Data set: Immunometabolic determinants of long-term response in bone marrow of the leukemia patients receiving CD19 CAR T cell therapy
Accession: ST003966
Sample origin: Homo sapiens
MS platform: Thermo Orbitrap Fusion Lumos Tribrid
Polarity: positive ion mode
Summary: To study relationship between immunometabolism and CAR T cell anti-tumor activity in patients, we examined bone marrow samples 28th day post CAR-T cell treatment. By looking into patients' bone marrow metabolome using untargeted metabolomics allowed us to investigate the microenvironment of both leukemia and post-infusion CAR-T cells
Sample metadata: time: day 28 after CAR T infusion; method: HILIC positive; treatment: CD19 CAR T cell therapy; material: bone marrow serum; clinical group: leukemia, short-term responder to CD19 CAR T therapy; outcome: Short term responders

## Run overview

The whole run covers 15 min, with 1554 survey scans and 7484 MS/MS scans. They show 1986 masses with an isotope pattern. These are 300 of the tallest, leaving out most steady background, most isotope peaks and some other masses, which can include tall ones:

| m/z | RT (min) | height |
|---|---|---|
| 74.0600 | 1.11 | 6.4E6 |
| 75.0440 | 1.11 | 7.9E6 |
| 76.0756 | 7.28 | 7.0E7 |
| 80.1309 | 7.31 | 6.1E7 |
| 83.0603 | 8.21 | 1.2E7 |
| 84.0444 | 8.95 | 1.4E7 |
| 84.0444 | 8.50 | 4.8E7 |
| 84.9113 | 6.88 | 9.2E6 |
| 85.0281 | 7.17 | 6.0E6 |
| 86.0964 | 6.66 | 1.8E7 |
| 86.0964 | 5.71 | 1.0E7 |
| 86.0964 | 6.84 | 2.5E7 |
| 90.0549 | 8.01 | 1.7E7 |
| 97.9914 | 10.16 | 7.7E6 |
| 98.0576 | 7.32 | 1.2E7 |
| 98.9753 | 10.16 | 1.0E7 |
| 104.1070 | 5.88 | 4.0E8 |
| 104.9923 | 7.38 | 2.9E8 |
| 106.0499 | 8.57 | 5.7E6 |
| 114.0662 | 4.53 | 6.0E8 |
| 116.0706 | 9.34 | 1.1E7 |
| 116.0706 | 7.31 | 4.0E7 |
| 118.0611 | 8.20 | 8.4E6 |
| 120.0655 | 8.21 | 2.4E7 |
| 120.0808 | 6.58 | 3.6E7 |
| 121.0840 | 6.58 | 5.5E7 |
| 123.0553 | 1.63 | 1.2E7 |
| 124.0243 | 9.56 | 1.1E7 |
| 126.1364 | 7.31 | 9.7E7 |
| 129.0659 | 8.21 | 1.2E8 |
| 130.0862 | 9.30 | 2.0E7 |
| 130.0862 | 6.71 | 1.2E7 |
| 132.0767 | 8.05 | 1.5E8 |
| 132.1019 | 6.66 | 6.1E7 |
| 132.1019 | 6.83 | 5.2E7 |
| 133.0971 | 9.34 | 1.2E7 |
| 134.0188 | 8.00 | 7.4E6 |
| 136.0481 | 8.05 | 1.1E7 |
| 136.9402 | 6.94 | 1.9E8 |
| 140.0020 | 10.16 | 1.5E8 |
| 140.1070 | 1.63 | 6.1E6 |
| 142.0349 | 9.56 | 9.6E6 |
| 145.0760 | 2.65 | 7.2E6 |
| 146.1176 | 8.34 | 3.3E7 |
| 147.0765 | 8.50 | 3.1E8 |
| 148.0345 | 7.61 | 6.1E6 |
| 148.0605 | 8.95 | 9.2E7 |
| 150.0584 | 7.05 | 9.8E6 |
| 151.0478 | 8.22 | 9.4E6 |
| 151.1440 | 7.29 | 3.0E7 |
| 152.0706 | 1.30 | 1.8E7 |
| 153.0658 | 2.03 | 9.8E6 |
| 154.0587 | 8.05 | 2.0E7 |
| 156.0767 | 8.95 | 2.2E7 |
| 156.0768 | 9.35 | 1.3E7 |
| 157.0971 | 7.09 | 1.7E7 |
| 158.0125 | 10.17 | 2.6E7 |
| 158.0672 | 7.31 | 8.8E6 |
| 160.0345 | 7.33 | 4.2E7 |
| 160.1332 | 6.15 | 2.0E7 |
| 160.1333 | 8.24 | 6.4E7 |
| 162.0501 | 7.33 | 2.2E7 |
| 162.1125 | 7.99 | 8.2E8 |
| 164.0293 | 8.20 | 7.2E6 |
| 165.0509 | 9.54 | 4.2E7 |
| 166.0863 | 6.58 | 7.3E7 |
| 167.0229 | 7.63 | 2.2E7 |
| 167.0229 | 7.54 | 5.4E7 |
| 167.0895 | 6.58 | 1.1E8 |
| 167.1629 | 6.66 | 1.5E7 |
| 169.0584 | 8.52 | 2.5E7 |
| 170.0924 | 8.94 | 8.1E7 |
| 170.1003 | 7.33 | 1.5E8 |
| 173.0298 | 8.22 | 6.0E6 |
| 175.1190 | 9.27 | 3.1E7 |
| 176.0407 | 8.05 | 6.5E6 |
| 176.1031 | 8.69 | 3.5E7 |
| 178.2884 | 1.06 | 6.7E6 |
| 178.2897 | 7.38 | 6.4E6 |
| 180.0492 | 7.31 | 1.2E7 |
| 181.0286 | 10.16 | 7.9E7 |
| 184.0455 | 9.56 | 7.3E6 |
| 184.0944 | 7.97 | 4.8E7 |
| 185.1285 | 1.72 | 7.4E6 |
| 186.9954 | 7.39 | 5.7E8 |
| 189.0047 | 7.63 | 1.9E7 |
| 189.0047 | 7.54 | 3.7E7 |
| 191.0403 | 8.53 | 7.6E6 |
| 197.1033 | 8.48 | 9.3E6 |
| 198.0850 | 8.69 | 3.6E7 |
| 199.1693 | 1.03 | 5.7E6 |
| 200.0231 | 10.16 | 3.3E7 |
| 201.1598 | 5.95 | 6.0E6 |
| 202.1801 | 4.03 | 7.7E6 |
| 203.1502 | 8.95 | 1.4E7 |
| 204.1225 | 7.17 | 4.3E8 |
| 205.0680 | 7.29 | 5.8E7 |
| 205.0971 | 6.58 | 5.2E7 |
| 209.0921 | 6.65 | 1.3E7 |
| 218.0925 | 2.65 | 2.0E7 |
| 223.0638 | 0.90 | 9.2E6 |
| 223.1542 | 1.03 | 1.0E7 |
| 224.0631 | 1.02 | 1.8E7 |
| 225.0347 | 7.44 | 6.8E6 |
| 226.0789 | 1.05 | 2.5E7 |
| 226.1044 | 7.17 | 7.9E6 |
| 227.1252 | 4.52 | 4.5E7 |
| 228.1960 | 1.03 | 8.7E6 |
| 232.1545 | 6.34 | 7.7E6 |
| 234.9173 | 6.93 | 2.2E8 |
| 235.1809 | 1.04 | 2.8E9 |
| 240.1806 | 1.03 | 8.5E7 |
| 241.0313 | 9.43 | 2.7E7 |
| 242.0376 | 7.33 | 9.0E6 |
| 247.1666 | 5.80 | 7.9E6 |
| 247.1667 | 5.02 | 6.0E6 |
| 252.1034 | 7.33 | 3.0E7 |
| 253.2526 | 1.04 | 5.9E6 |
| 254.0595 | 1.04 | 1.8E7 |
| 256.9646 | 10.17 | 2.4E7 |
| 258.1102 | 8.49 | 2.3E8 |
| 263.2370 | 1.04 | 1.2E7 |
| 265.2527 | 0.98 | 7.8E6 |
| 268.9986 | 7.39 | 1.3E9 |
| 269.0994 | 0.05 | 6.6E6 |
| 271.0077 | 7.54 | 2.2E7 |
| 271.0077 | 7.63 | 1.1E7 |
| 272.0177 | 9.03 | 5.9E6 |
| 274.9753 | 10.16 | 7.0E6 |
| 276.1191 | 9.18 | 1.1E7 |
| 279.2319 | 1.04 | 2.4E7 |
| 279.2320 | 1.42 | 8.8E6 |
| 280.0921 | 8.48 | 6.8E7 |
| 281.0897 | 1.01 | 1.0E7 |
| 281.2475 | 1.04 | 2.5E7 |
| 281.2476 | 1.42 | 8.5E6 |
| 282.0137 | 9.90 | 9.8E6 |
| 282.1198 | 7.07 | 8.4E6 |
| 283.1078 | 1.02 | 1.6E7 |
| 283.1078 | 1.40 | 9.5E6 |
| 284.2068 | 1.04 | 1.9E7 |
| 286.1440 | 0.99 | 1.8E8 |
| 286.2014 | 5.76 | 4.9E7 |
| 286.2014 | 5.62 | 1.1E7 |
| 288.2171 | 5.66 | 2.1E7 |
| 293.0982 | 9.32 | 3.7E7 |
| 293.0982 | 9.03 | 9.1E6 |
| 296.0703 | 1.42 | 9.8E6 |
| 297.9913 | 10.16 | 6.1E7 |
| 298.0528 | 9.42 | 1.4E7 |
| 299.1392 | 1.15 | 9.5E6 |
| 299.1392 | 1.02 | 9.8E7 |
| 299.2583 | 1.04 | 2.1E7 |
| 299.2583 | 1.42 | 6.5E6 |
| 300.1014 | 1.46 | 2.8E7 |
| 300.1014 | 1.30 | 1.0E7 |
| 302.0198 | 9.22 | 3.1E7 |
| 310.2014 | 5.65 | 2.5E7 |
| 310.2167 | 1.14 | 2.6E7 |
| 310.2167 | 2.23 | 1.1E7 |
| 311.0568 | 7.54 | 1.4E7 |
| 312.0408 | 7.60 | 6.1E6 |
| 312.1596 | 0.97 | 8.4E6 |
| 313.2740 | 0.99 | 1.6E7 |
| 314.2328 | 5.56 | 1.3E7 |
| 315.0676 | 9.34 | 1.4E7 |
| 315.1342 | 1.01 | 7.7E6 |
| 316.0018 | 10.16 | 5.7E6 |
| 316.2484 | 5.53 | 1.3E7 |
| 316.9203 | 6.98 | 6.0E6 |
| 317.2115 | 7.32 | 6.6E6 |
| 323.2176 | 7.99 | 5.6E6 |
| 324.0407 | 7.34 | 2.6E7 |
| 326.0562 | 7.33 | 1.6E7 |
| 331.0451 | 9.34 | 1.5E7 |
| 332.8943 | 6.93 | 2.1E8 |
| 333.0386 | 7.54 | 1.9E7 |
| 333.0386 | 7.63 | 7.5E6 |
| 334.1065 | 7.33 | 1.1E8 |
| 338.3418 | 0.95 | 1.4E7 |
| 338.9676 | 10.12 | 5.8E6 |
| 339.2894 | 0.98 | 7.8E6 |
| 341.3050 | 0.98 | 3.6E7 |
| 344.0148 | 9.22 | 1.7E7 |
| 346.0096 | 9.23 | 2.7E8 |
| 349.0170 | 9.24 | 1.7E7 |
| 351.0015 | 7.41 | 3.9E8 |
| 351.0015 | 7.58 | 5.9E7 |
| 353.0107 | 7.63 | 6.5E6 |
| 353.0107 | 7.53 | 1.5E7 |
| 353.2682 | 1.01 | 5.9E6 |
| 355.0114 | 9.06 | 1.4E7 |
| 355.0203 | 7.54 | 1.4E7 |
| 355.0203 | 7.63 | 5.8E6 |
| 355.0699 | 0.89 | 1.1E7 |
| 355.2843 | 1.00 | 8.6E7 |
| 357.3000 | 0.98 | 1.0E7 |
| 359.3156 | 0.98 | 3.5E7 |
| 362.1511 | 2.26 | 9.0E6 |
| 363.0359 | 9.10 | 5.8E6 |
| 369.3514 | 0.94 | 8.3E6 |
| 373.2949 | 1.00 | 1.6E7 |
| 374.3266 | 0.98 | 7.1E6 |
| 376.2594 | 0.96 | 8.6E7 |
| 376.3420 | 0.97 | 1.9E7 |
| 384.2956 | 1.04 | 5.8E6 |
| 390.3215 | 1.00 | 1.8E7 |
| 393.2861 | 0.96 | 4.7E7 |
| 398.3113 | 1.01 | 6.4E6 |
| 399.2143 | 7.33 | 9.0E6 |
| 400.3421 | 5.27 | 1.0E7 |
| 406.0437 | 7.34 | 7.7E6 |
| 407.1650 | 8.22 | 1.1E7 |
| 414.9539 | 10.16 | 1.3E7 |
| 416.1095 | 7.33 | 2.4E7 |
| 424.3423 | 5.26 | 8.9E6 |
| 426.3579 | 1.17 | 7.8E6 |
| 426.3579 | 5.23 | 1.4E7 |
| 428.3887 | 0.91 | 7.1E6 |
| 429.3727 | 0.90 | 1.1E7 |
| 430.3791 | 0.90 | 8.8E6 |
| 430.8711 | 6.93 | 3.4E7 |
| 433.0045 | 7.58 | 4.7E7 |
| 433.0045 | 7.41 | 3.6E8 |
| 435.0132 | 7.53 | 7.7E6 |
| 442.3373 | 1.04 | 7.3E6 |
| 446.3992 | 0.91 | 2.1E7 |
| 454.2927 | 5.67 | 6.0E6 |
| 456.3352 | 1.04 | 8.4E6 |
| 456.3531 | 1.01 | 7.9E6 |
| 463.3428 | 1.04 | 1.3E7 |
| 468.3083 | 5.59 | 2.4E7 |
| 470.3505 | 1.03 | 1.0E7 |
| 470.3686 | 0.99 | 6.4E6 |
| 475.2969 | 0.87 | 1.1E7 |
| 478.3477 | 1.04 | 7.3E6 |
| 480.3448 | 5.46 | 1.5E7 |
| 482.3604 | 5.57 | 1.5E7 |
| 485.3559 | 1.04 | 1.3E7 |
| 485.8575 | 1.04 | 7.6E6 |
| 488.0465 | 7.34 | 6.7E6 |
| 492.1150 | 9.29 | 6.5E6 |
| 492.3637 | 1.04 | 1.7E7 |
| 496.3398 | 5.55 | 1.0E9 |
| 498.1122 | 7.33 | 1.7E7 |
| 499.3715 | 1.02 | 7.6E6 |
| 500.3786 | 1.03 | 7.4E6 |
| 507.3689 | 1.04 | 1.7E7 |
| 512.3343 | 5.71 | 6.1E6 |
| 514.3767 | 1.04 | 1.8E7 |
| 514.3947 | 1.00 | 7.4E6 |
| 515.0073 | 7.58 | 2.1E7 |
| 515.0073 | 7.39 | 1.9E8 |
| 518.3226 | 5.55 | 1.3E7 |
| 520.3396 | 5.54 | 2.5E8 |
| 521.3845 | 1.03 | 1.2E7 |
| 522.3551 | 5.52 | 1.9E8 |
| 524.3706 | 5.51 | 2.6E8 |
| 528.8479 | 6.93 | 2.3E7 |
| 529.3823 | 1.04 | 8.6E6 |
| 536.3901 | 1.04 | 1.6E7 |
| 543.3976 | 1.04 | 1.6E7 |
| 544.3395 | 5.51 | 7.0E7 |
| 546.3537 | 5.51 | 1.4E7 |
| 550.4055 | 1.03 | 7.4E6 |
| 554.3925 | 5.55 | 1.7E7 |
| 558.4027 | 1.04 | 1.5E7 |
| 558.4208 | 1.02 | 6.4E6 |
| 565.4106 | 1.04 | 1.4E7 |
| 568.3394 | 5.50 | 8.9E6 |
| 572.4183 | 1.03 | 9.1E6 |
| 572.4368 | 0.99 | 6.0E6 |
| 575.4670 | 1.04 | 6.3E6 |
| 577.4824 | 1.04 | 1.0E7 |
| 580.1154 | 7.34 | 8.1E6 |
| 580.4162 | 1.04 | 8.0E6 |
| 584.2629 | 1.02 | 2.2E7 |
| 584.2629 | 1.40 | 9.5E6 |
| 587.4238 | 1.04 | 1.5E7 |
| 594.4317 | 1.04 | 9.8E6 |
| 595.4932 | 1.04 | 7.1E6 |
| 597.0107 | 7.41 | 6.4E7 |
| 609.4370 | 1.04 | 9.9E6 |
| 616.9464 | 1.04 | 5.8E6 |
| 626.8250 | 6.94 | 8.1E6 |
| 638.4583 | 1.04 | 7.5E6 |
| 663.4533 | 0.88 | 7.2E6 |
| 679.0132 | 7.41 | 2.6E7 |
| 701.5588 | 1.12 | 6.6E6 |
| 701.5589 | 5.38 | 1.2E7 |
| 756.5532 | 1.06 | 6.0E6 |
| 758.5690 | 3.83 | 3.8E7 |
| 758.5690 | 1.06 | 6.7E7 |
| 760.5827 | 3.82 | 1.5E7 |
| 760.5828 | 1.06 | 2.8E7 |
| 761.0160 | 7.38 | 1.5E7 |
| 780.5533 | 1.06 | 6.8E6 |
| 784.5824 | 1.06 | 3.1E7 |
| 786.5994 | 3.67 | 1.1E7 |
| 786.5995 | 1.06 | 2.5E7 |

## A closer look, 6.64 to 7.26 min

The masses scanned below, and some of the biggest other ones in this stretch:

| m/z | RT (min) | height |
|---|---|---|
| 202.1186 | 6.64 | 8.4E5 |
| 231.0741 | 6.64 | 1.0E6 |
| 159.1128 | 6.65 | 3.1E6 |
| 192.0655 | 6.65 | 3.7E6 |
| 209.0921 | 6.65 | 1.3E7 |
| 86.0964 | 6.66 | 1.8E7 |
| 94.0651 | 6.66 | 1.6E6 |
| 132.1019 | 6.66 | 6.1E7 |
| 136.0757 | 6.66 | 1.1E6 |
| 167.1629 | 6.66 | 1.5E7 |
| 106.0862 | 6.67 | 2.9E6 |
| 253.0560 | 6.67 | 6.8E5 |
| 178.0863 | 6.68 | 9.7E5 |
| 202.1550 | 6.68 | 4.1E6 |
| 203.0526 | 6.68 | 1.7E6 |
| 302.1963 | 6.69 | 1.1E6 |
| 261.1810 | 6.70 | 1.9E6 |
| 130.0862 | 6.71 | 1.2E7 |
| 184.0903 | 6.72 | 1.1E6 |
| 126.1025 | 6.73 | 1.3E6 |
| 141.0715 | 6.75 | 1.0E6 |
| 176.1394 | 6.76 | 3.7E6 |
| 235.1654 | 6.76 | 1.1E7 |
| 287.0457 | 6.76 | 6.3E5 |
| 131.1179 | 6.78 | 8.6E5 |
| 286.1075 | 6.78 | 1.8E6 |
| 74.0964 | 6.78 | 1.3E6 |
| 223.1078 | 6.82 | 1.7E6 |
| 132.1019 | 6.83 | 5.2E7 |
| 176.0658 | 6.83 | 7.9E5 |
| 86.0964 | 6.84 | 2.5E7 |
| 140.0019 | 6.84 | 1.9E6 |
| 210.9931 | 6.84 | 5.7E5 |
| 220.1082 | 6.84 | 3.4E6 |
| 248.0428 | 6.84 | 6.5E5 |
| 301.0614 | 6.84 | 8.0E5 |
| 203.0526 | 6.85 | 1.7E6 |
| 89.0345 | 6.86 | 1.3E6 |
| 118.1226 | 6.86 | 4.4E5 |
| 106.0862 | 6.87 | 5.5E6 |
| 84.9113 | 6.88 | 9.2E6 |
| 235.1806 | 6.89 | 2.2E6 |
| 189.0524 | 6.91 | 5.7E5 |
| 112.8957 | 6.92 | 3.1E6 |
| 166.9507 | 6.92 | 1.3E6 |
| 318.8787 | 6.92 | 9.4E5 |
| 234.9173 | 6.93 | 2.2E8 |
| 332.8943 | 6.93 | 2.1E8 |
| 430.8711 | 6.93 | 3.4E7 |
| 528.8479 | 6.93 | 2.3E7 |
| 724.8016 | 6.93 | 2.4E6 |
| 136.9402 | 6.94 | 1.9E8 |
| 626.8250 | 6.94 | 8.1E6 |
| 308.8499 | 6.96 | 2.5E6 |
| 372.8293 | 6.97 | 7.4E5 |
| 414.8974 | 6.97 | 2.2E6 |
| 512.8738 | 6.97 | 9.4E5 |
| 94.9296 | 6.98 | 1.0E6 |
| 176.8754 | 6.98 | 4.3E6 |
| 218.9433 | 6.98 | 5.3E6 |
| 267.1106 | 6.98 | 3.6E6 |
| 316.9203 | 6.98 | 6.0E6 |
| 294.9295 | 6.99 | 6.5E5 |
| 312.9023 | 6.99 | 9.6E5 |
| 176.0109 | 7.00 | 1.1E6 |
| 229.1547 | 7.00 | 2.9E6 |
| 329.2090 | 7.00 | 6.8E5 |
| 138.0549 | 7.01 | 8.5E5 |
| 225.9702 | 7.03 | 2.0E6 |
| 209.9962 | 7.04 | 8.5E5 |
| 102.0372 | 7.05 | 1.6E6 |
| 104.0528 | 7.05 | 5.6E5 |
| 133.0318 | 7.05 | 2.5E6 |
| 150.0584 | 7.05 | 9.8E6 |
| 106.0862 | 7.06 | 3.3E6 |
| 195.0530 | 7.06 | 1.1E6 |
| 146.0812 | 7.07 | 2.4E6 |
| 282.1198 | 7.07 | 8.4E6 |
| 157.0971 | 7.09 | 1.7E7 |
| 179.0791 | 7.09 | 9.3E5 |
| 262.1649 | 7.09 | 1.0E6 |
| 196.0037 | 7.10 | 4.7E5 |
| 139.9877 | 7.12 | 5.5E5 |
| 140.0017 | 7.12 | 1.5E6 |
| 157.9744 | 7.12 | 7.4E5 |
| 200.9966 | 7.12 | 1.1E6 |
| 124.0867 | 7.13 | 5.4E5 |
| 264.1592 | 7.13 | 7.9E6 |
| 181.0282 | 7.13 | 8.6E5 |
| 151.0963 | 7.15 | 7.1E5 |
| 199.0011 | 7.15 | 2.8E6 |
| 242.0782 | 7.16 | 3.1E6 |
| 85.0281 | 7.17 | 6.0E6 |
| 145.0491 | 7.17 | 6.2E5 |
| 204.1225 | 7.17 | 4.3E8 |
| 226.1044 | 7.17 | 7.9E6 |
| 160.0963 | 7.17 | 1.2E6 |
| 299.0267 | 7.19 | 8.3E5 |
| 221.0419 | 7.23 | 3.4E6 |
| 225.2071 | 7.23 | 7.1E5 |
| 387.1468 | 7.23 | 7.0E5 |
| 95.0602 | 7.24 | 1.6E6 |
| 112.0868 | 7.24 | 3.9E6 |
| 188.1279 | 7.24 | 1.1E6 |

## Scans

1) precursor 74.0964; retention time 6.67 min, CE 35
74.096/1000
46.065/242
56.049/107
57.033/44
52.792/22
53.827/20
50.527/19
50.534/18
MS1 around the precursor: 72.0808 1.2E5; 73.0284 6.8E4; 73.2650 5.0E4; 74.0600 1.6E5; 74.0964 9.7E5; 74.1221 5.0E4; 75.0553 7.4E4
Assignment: Composition C4H12N+; not identified further. Likely class: Organonitrogen compounds.
Peak assignments: 74.096: C4H12N+ precursor; 46.065: C2H8N+ loss of C2H4

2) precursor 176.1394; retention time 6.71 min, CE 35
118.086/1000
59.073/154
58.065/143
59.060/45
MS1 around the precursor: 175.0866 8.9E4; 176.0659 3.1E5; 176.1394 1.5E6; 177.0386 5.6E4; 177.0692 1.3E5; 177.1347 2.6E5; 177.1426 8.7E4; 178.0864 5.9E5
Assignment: Ion formula probably C7H18N3O2+.
Peak assignments: 118.086: C5H12NO2+ loss of C2H6N2; 59.060: C2H7N2+ loss of C5H11NO2; 58.065: C3H8N+ loss of C4H10N2O2

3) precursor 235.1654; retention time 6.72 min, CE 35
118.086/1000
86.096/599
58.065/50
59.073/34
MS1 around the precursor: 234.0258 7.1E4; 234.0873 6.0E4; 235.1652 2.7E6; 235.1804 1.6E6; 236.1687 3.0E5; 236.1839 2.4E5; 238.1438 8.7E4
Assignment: Composition C10H23N2O4+; not identified further.
Peak assignments: 118.086: C5H12NO2+ loss of C5H11NO2; 86.096: C5H12N+ loss of C5H11NO4; 58.065: C3H8N+ loss of C7H15NO4

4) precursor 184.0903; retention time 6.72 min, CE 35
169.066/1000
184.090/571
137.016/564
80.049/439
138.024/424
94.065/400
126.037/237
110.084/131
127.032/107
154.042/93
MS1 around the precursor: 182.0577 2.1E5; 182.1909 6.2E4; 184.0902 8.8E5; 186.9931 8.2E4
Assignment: Likely formula C8H13N3S ([M+H]+, ion C8H14N3S+).
Peak assignments: 184.090: C8H14N3S+ precursor; 169.066: C7H11N3S+•; 154.042: C6H8N3S+ loss of C2H6; 138.024: C6H6N2S+•; 127.032: C5H7N2S+ loss of C3H7N; 126.037: C6H8NS+ loss of C2H6N2; 94.065: C6H8N+ loss of C2H6N2S; 80.049: C5H6N+ loss of C3H8N2S

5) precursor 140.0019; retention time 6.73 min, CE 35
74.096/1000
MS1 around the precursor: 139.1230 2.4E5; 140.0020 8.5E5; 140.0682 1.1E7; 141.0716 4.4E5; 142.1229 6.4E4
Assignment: Likely inorganic or metal-containing ion. A better scan would help confirm this. The spectrum may be mixed.

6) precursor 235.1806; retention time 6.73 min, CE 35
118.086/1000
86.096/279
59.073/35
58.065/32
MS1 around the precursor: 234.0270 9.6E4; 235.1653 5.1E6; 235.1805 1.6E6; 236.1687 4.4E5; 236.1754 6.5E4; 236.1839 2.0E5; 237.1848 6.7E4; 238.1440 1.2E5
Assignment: Ion formula probably C14H23N2O+. Much of the strong signal is not assigned to this ion. The spectrum may be mixed.

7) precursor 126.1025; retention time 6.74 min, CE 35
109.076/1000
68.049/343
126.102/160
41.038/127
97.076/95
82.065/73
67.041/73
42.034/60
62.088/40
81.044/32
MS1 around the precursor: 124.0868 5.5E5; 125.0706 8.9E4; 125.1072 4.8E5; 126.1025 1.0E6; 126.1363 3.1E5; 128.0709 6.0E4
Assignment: Likely formula C6H11N3 ([M+H]+, ion C6H12N3+). Likely class: Organonitrogen compounds.
Peak assignments: 126.102: C6H12N3+ precursor; 109.076: C6H9N2+ loss of NH3; 97.076: C5H9N2+ loss of CH3N; 82.065: C5H8N+ loss of CH4N2; 68.049: C4H6N+ loss of C2H6N2; 42.034: C2H4N+ loss of C4H8N2; 41.038: C3H5+ loss of C3H7N3

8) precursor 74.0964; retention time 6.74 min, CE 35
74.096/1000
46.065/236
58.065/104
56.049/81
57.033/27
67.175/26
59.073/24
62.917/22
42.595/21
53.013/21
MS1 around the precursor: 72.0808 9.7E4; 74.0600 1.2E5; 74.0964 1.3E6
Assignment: Composition C4H12N+; not identified further. Likely class: Organonitrogen compounds.
Peak assignments: 74.096: C4H12N+ precursor; 58.065: C3H8N+ loss of CH4; 46.065: C2H8N+ loss of C2H4

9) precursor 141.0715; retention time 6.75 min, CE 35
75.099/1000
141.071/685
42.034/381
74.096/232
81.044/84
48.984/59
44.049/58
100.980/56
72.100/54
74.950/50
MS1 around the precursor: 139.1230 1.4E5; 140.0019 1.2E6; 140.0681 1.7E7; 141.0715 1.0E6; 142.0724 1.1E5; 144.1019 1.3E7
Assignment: Not annotated.

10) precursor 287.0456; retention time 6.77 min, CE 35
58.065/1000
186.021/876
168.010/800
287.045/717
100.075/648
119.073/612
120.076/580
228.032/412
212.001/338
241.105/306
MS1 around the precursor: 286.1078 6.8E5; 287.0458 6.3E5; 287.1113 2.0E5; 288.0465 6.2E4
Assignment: By mass alone: 100.075 C5H10NO+, 58.065 C3H8N+.

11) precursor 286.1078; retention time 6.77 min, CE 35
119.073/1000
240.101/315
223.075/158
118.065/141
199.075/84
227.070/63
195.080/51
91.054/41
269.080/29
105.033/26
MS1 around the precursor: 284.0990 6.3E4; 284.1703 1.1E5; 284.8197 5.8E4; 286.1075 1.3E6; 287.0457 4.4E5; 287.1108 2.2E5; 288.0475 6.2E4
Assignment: Likely formula C16H15NO4 ([M+H]+, ion C16H16NO4+).
Peak assignments: 240.101: C15H14NO2+ loss of CH2O2; 227.070: C14H11O3+ loss of C2H5NO; 223.075: C15H11O2+ loss of CH5NO2; 199.075: C13H11O2+ loss of C3H5NO2; 195.080: C14H11O+ loss of C2H5NO3; 119.073: C8H9N+•; 118.065: C8H8N+ loss of C8H8O4; 91.054: C7H7+ loss of C9H9NO4
Possible structures for C16H15NO4 [M+H]+ (probability): 0.18 NC(Cc1ccc(Oc2ccc(C=O)cc2)cc1)C(=O)O (in silico); 0.82 something else

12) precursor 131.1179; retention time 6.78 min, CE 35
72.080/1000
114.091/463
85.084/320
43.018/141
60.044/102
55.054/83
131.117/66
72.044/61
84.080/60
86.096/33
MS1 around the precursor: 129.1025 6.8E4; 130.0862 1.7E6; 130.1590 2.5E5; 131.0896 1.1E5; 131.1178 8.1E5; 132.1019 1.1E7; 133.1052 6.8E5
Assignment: Neutral formula C6H14N2O ([M+H]+); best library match N-acetylputrescine, SMILES CC(O)=NCCCCN.
Peak assignments: 131.117: C6H15N2O+ precursor; 114.091: C6H12NO+ loss of NH3; 72.080: C4H10N+ loss of C2H5NO; 72.044: C3H6NO+ loss of C3H9N; 60.044: C2H6NO+ loss of C4H9N; 55.054: C4H7+ loss of C2H8N2O; 43.018: C2H3O+ loss of C4H12N2

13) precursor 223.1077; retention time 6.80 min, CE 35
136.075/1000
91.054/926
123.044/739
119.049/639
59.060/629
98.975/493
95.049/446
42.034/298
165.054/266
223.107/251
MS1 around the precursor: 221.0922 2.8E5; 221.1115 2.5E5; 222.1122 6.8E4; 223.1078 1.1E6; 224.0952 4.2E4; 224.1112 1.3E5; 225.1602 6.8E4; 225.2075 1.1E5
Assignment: Likely formula C11H14N2O3 ([M+H]+, ion C11H15N2O3+). Likely class: Carboxylic acids and derivatives.
Peak assignments: 223.107: C11H15N2O3+ precursor; 165.054: C9H9O3+ loss of C2H6N2; 136.075: C8H10NO+ loss of C3H5NO2; 123.044: C7H7O2+ loss of C4H8N2O; 119.049: C8H7O+ loss of C3H8N2O2; 95.049: C6H7O+ loss of C5H8N2O2; 91.054: C7H7+ loss of C4H8N2O3; 59.060: C2H7N2+ loss of C9H8O3; 42.034: C2H4N+ loss of C9H11NO3
Possible structures for C11H14N2O3 [M+H]+ (probability): 0.18 CC(N)=NC(Cc1ccc(O)cc1)C(=O)O (in silico); 0.82 something else

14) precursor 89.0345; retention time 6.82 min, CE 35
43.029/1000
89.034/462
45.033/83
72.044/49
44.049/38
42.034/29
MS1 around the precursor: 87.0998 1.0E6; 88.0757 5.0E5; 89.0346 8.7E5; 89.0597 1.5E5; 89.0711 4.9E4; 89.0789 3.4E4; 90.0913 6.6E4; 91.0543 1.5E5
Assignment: Likely formula C2H4N2O2 ([M+H]+, ion C2H5N2O2+). Likely class: Carboxylic acids and derivatives.

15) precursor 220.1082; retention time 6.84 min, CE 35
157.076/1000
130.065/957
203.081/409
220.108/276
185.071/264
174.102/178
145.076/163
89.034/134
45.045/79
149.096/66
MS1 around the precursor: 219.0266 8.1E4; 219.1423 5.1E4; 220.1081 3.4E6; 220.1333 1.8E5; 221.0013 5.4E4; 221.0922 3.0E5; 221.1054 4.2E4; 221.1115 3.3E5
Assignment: Likely formula C11H13N3O2 ([M+H]+, ion C11H14N3O2+).
Peak assignments: 220.108: C11H14N3O2+ precursor; 203.081: C11H11N2O2+ loss of NH3; 185.071: C11H9N2O+ loss of H2O + NH3; 174.102: C10H12N3+ loss of CH2O2; 157.076: C10H9N2+ loss of CH5NO2; 149.096: C10H13O+ loss of CHN3O; 145.076: C9H9N2+ loss of C2H5NO2; 130.065: C9H8N+ loss of C2H6N2O2; 89.034: C2H5N2O2+ loss of C9H9N

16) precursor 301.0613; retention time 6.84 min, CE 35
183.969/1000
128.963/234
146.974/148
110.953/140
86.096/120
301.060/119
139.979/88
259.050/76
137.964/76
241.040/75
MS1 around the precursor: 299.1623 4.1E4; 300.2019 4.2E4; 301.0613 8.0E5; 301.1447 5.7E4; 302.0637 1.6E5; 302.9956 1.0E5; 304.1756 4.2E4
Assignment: Likely inorganic or metal-containing ion.

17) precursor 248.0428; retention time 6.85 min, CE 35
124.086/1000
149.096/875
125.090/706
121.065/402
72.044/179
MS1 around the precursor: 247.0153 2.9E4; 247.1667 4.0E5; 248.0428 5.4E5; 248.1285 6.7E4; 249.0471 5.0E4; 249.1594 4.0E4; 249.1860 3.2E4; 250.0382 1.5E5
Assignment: By mass alone: 124.086 C6H10N3+, 72.044 C3H6NO+.

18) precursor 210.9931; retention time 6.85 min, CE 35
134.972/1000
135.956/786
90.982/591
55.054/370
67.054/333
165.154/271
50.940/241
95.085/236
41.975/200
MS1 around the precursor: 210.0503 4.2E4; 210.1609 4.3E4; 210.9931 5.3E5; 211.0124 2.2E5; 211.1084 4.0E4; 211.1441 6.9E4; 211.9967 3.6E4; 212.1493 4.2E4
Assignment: Likely inorganic or metal-containing ion.

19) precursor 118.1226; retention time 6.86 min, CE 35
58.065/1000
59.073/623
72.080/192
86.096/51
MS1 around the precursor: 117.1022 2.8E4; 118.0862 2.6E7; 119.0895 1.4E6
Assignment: Likely formula C6H15NO ([M+H]+, ion C6H16NO+). The spectrum may be mixed.
Peak assignments: 86.096: C5H12N+ loss of CH4O; 72.080: C4H10N+ loss of C2H6O; 58.065: C3H8N+ loss of C3H8O
Possible structures for C6H16NO [M]+ (probability): 0.12 2-methylcholine, CC(O)C[N+](C)(C)C; 0.04 3-hydroxypropyl(trimethyl)azanium, C[N+](C)(C)CCCO; 0.84 something else

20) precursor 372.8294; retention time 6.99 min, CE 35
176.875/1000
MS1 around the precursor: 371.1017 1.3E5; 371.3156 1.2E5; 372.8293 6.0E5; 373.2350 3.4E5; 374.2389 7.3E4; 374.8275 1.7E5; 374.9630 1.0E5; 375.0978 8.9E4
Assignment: Likely inorganic or metal-containing ion.

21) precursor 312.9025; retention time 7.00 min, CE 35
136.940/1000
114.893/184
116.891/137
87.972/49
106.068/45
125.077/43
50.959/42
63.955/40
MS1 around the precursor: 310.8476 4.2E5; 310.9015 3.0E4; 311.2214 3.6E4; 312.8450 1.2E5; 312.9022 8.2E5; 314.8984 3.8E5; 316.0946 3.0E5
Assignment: Likely inorganic or metal-containing ion.

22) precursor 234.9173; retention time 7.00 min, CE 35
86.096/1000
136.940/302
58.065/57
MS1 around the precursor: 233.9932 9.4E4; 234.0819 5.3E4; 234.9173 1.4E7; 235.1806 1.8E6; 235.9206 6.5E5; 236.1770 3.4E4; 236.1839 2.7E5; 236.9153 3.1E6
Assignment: Mass differences fit H3PO4 to 136.940.

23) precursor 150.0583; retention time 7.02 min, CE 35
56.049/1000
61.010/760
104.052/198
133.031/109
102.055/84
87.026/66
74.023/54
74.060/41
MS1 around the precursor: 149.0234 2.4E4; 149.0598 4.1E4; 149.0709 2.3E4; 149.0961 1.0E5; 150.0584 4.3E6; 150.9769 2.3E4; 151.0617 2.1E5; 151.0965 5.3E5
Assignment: Methionine, C5H11NO2S, [M+H]+, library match (level 2). SMILES CSCCC(N)C(=O)O. Belongs to Carboxylic acids and derivatives.
Peak assignments: 133.031: C5H9O2S+ loss of NH3; 104.052: C4H10NS+ loss of CH2O2; 102.055: C4H8NO2+ loss of CH4S; 87.026: C4H7S+ loss of CH5NO2; 74.023: C2H4NO2+ loss of C3H8S; 61.010: C2H5S+ loss of C3H7NO2; 56.049: C3H6N+ loss of C2H6O2S

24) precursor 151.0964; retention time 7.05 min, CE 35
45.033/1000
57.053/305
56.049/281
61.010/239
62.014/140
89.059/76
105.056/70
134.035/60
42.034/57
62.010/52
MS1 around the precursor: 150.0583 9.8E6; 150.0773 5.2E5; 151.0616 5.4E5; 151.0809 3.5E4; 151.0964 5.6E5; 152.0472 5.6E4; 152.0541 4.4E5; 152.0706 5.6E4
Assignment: Tentatively Triethylene glycol, OCCOCCOCCO (C6H14O4, [M+H]+). Likely class: Organooxygen compounds. The spectrum may be mixed.
Peak assignments: 89.059: C4H9O2+ loss of C2H6O2; 45.033: C2H5O+ loss of C4H10O3
Possible structures for C6H14O4 [M+H]+ (probability): 0.63 Triethylene glycol, OCCOCCOCCO; 0.05 1-[1-(2-hydroxyethoxy)ethoxy]ethanol, CC(O)OC(C)OCCO; 0.04 1-[1-(1-hydroxyethoxy)ethoxy]ethanol, CC(O)OC(C)OC(C)O; 0.28 something else

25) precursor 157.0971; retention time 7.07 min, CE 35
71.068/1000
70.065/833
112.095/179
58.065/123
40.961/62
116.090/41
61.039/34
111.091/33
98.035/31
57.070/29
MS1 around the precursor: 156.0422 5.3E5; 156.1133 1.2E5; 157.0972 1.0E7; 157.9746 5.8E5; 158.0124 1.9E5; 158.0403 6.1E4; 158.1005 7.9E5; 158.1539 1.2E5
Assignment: Composition C7H13N2O2+; not identified further. Much of the strong signal is not assigned to this ion.

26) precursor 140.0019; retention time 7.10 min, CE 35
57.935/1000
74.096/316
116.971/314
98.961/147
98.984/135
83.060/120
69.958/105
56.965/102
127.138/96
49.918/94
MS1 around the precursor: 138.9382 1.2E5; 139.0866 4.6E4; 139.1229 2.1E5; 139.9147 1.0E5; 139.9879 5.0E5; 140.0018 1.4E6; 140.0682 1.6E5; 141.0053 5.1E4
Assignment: Likely inorganic or metal-containing ion.

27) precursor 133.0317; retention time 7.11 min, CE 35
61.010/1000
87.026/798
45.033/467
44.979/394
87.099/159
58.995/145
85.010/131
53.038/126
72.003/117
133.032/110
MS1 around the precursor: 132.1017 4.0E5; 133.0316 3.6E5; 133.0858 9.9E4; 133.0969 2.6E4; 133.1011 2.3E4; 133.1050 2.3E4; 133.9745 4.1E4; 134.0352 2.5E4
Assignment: Appears at about the same time as scan 23, and the two masses fit one molecule, C5H11NO2S, as [M+H]+ there and [M+H-NH3]+ here. That would make the ion C5H9O2S+.
Peak assignments: 133.032: C5H9O2S+ precursor; 87.026: C4H7S+ loss of CH2O2; 85.010: C4H5S+ loss of CH4O2; 61.010: C2H5S+ loss of C3H4O2; 58.995: C2H3S+ loss of C3H6O2; 53.038: C4H5+ loss of CH4O2S; 45.033: C2H5O+ loss of C3H4OS; 44.979: CHS+ loss of C4H8O2
Possible structures for C5H8O2S [M+H]+ (probability): 0.13 2,4-dimethyl-1,3-oxathiolan-5-one, CC1OC(=O)C(C)S1; 0.04 THTC, O=C(O)C1CCCS1; 0.83 something else

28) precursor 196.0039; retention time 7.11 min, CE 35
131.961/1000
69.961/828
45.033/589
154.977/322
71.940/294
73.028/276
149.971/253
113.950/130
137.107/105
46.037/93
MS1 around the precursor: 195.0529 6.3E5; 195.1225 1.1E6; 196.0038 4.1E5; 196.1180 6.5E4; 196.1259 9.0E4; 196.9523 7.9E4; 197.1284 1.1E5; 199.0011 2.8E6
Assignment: Likely inorganic or metal-containing ion.

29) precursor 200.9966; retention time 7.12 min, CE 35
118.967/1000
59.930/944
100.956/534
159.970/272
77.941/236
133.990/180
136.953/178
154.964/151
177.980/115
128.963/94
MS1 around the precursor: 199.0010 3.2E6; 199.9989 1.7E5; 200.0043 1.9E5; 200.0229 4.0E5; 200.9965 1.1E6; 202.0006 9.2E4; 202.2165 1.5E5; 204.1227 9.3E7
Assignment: Likely inorganic or metal-containing ion.

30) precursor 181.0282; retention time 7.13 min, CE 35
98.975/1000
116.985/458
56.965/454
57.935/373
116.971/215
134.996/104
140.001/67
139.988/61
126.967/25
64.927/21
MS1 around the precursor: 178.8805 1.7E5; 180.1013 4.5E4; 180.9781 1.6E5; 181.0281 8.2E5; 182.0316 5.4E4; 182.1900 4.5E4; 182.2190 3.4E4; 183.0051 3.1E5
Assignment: Likely inorganic or metal-containing ion.

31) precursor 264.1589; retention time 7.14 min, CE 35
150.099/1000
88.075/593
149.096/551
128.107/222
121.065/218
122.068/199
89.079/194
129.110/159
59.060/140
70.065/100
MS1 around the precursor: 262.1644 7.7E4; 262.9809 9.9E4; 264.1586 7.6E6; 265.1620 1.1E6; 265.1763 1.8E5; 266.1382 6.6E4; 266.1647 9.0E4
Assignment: Likely formula C15H21NO3 ([M+H]+, ion C15H22NO3+). Much of the strong signal is not assigned to this ion.

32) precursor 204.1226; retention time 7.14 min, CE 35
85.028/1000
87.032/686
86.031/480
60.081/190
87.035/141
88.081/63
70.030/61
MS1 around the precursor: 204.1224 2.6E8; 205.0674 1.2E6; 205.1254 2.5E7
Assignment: Composition C9H18NO4+; not identified further.

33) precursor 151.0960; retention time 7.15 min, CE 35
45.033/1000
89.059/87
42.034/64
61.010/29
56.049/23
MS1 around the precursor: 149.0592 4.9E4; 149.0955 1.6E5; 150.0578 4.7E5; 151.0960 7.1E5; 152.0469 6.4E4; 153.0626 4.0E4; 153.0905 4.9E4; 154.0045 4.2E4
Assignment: [M+H]+ of C6H14O4, probably Triethylene glycol, OCCOCCOCCO. Likely class: Organooxygen compounds.
Peak assignments: 89.059: C4H9O2+ loss of C2H6O2; 45.033: C2H5O+ loss of C4H10O3
Possible structures for C6H14O4 [M+H]+ (probability): 0.77 Triethylene glycol, OCCOCCOCCO; 0.23 something else

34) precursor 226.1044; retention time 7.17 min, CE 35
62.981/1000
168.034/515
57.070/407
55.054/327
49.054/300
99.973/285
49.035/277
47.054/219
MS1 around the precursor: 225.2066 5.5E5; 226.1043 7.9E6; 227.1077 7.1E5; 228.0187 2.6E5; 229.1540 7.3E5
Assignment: Comes out with scan 32, and the two masses fit one molecule, C9H17NO4, as [M+H]+ there and [M+Na]+ here. That would make the ion C9H17NNaO4+.

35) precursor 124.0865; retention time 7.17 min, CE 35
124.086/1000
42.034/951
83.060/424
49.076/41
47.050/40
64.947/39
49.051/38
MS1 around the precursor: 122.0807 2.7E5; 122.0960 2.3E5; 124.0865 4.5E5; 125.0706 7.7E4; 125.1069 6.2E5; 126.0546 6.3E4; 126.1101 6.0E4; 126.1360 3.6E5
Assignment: Ion formula probably C6H10N3+.
Peak assignments: 124.086: C6H10N3+ precursor; 83.060: C4H7N2+ loss of C2H3N; 42.034: C2H4N+ loss of C4H6N2

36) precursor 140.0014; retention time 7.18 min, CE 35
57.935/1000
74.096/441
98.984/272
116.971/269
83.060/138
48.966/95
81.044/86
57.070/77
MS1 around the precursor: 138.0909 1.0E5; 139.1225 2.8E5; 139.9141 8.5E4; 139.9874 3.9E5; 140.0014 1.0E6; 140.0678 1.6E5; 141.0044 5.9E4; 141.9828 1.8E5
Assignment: Likely inorganic or metal-containing ion.

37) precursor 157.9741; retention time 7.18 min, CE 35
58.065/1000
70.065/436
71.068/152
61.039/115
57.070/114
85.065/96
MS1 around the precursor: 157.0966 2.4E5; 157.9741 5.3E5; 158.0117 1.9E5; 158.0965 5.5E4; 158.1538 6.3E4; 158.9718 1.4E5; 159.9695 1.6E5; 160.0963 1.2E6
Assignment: Unassigned.

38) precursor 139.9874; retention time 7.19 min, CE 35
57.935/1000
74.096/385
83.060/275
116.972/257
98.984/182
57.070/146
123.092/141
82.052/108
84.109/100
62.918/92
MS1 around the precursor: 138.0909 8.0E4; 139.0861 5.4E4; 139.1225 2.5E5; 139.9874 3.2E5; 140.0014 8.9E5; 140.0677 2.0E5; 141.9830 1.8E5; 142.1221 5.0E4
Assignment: Likely inorganic or metal-containing ion. The spectrum may be mixed.

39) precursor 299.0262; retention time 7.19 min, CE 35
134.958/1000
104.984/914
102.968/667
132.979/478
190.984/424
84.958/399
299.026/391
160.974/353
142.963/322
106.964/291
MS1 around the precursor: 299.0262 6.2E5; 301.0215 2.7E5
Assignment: Likely inorganic or metal-containing ion.

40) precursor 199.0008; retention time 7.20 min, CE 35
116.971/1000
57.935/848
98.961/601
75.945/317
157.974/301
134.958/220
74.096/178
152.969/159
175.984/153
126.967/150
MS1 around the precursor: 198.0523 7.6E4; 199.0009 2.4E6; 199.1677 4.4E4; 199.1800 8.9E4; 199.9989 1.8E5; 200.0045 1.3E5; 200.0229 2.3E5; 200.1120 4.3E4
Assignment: Likely inorganic or metal-containing ion.

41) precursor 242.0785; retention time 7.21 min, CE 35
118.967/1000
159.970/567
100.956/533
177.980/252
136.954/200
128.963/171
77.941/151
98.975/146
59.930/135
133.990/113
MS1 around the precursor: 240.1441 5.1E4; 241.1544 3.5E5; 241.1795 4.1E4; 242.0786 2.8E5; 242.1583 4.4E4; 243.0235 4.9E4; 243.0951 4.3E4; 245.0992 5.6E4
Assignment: Appears at about the same time as scan 32, and the two masses fit one molecule, C9H17NO4, as [M+H]+ there and [M+K]+ here. So this ion is probably C9H17KNO4+.

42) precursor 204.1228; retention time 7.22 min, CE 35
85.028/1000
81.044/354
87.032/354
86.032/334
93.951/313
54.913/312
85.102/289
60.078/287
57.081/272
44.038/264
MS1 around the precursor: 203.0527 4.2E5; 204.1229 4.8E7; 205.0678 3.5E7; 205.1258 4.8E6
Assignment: Tentatively Acetylcarnitine, CC(=O)OC(CC(=O)O)C[N+](C)(C)C (C9H18NO4, [M]+). Much of the strong signal is not assigned to this ion.

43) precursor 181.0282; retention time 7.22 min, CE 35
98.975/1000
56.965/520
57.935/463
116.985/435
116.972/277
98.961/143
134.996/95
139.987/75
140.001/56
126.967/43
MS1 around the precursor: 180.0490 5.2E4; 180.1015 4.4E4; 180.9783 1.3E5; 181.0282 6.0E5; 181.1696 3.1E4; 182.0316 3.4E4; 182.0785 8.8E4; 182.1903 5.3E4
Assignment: Likely inorganic or metal-containing ion.

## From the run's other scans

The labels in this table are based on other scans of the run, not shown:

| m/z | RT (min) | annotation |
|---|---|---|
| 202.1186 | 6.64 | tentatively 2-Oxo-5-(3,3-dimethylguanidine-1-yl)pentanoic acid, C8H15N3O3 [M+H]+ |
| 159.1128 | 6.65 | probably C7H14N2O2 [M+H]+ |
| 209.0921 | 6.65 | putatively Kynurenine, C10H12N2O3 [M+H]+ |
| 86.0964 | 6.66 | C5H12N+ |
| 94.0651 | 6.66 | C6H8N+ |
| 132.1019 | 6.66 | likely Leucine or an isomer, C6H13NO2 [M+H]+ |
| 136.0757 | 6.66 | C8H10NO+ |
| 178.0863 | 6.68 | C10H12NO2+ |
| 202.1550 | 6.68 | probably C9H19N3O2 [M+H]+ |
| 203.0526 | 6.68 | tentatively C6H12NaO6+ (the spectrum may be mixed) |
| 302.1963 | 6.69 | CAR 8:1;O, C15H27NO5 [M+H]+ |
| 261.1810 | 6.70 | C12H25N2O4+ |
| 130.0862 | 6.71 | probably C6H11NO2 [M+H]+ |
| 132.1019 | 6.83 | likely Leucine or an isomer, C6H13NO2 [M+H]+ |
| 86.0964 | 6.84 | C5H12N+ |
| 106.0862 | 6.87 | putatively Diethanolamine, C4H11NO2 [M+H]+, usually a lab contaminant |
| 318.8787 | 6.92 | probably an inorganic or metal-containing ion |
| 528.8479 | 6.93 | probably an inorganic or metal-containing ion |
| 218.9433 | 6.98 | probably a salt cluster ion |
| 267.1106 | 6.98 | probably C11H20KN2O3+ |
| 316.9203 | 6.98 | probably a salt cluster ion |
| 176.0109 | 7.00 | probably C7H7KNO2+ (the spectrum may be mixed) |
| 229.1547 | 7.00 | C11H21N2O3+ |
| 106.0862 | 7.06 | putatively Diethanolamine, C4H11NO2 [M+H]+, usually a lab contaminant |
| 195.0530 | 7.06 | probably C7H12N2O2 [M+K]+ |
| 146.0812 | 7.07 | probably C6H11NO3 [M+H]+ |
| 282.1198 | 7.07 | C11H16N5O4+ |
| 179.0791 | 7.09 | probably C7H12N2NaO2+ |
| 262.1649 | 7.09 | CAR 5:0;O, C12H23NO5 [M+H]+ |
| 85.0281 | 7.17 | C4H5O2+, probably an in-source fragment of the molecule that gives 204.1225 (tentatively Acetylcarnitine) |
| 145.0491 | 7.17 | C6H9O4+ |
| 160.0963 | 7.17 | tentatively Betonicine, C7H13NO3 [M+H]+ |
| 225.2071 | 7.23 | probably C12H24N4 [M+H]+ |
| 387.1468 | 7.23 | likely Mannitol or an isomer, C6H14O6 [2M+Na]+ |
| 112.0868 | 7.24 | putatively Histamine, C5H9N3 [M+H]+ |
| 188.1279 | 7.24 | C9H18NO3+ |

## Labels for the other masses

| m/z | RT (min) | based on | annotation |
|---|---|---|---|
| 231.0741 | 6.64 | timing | probably [M+Na]+ of the molecule that gives 209.0921 (putatively Kynurenine) |
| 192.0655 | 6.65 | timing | probably [M+H-NH3]+ of the molecule that gives 209.0921 (putatively Kynurenine) |
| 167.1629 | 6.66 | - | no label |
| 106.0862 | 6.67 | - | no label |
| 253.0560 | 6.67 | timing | probably [M+2Na-H]+ of the molecule that gives 209.0921 (putatively Kynurenine) |
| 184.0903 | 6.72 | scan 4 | probably C8H13N3S [M+H]+ |
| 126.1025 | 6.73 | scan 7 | probably C6H11N3 [M+H]+ |
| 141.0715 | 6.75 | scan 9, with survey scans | probably an isotope peak of 140.0682 |
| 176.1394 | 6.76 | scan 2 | tentatively C7H18N3O2+ |
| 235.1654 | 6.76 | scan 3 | C10H23N2O4+ |
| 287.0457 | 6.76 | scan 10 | no label |
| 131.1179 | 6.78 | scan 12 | putatively N-acetylputrescine, C6H14N2O [M+H]+ |
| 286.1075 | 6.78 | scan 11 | probably C16H15NO4 [M+H]+ |
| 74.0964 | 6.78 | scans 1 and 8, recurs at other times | C4H12N+ (perhaps background, or a peak's tail) |
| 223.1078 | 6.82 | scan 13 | probably C11H14N2O3 [M+H]+ |
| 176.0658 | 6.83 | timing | probably [M+2Na-H]+ of the molecule that gives 132.1019 (likely Leucine or an isomer) |
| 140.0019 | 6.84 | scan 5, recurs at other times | probably an inorganic or metal-containing ion (perhaps background, or a peak's tail) |
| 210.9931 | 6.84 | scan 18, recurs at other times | probably an inorganic or metal-containing ion (perhaps background, or a peak's tail) |
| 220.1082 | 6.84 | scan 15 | probably C11H13N3O2 [M+H]+ |
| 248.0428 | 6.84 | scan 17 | no label |
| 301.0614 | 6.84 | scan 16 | probably an inorganic or metal-containing ion |
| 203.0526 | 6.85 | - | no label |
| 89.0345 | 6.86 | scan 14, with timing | C2H5N2O2+, probably an in-source fragment of the molecule that gives 220.1082 (C11H13N3O2) |
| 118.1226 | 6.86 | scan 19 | probably C6H15NO [M+H]+ (the spectrum may be mixed) |
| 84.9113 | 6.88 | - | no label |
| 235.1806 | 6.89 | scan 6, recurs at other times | tentatively C14H23N2O+ (the spectrum may be mixed) (perhaps background, or a peak's tail) |
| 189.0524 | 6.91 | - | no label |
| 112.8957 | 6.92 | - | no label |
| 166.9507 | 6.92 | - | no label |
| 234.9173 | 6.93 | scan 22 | no label |
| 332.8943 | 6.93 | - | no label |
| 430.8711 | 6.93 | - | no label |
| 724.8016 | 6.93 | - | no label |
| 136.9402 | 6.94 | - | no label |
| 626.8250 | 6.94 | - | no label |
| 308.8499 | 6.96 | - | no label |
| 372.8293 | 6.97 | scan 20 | probably an inorganic or metal-containing ion |
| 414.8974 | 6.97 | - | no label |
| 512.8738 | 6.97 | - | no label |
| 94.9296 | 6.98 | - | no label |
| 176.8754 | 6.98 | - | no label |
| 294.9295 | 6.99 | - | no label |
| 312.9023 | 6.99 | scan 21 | probably an inorganic or metal-containing ion |
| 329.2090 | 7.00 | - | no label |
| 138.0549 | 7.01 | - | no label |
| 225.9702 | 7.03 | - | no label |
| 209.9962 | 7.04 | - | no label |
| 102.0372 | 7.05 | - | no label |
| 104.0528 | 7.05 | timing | probably an in-source fragment of the molecule that gives 150.0584 (putatively Methionine) |
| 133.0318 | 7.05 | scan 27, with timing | probably [M+H-NH3]+ of the molecule that gives 150.0584 (putatively Methionine) |
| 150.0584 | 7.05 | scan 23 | putatively Methionine, C5H11NO2S [M+H]+ |
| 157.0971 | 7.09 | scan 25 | probably C7H13N2O2+ (the spectrum may be mixed) |
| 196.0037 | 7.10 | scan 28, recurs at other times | probably an inorganic or metal-containing ion (perhaps background, or a peak's tail) |
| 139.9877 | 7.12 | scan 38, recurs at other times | probably an inorganic or metal-containing ion (perhaps background, or a peak's tail) |
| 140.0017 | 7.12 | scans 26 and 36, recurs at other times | probably an inorganic or metal-containing ion (perhaps background, or a peak's tail) |
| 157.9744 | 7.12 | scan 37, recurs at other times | no label (perhaps background, or a peak's tail) |
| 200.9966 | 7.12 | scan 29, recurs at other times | probably an inorganic or metal-containing ion (perhaps background, or a peak's tail) |
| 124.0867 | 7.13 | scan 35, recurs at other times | tentatively C6H10N3+ (perhaps background, or a peak's tail) |
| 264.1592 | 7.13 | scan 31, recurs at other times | probably C15H21NO3 [M+H]+ (the spectrum may be mixed) (perhaps background, or a peak's tail) |
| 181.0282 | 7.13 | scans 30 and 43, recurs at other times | probably an inorganic or metal-containing ion (perhaps background, or a peak's tail) |
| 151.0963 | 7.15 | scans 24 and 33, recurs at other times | likely Triethylene glycol, C6H14O4 [M+H]+, usually a lab contaminant (perhaps background, or a peak's tail) |
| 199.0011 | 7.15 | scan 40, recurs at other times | probably an inorganic or metal-containing ion (perhaps background, or a peak's tail) |
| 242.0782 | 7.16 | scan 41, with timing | probably [M+K]+ of the molecule that gives 226.1044 (C9H17NO4) |
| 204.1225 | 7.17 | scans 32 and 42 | tentatively Acetylcarnitine, C9H18NO4 [M]+ (the spectrum may be mixed) |
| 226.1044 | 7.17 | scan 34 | probably C9H17NNaO4+ (the spectrum may be mixed), which with 242.0782 fits [M+Na]+ of C9H17NO4 |
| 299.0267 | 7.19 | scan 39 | probably an inorganic or metal-containing ion |
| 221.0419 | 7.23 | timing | probably [M+K]+ of the molecule that gives 387.1468 (likely Mannitol or an isomer) |
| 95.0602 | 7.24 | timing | probably [M+H-NH3]+ of the molecule that gives 112.0868 (putatively Histamine) |

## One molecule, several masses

- At 6.65 min, 4 masses probably come from one molecule, putatively Kynurenine (C10H12N2O3): 209.0921 [M+H]+, 231.0741 [M+Na]+, 253.0560 [M+2Na-H]+ and 192.0655 [M+H-NH3]+.
- At 6.83 min, 2 masses probably come from one molecule, likely Leucine or an isomer (C6H13NO2): 132.1019 [M+H]+ and 176.0658 [M+2Na-H]+.
- At 6.84 min, 2 masses probably come from one molecule, C11H13N3O2: 220.1082 [M+H]+ and 89.0345 fragment.
- At 7.05 min, 3 masses probably come from one molecule, putatively Methionine (C5H11NO2S): 150.0584 [M+H]+, 133.0318 [M+H-NH3]+ and 104.0528 fragment.
- At 7.17 min, 2 masses probably come from one molecule, tentatively Acetylcarnitine (C9H18NO4): 204.1225 [M]+ and 85.0281 fragment.
- At 7.17 min, 2 masses probably come from one molecule, C9H17NO4: 226.1044 [M+Na]+ and 242.0782 [M+K]+.
- At 7.23 min, 2 masses probably come from one molecule, likely Mannitol or an isomer (C6H14O6): 387.1468 [2M+Na]+ and 221.0419 [M+K]+.
- At 7.24 min, 2 masses probably come from one molecule, putatively Histamine (C5H9N3): 112.0868 [M+H]+ and 95.0602 [M+H-NH3]+.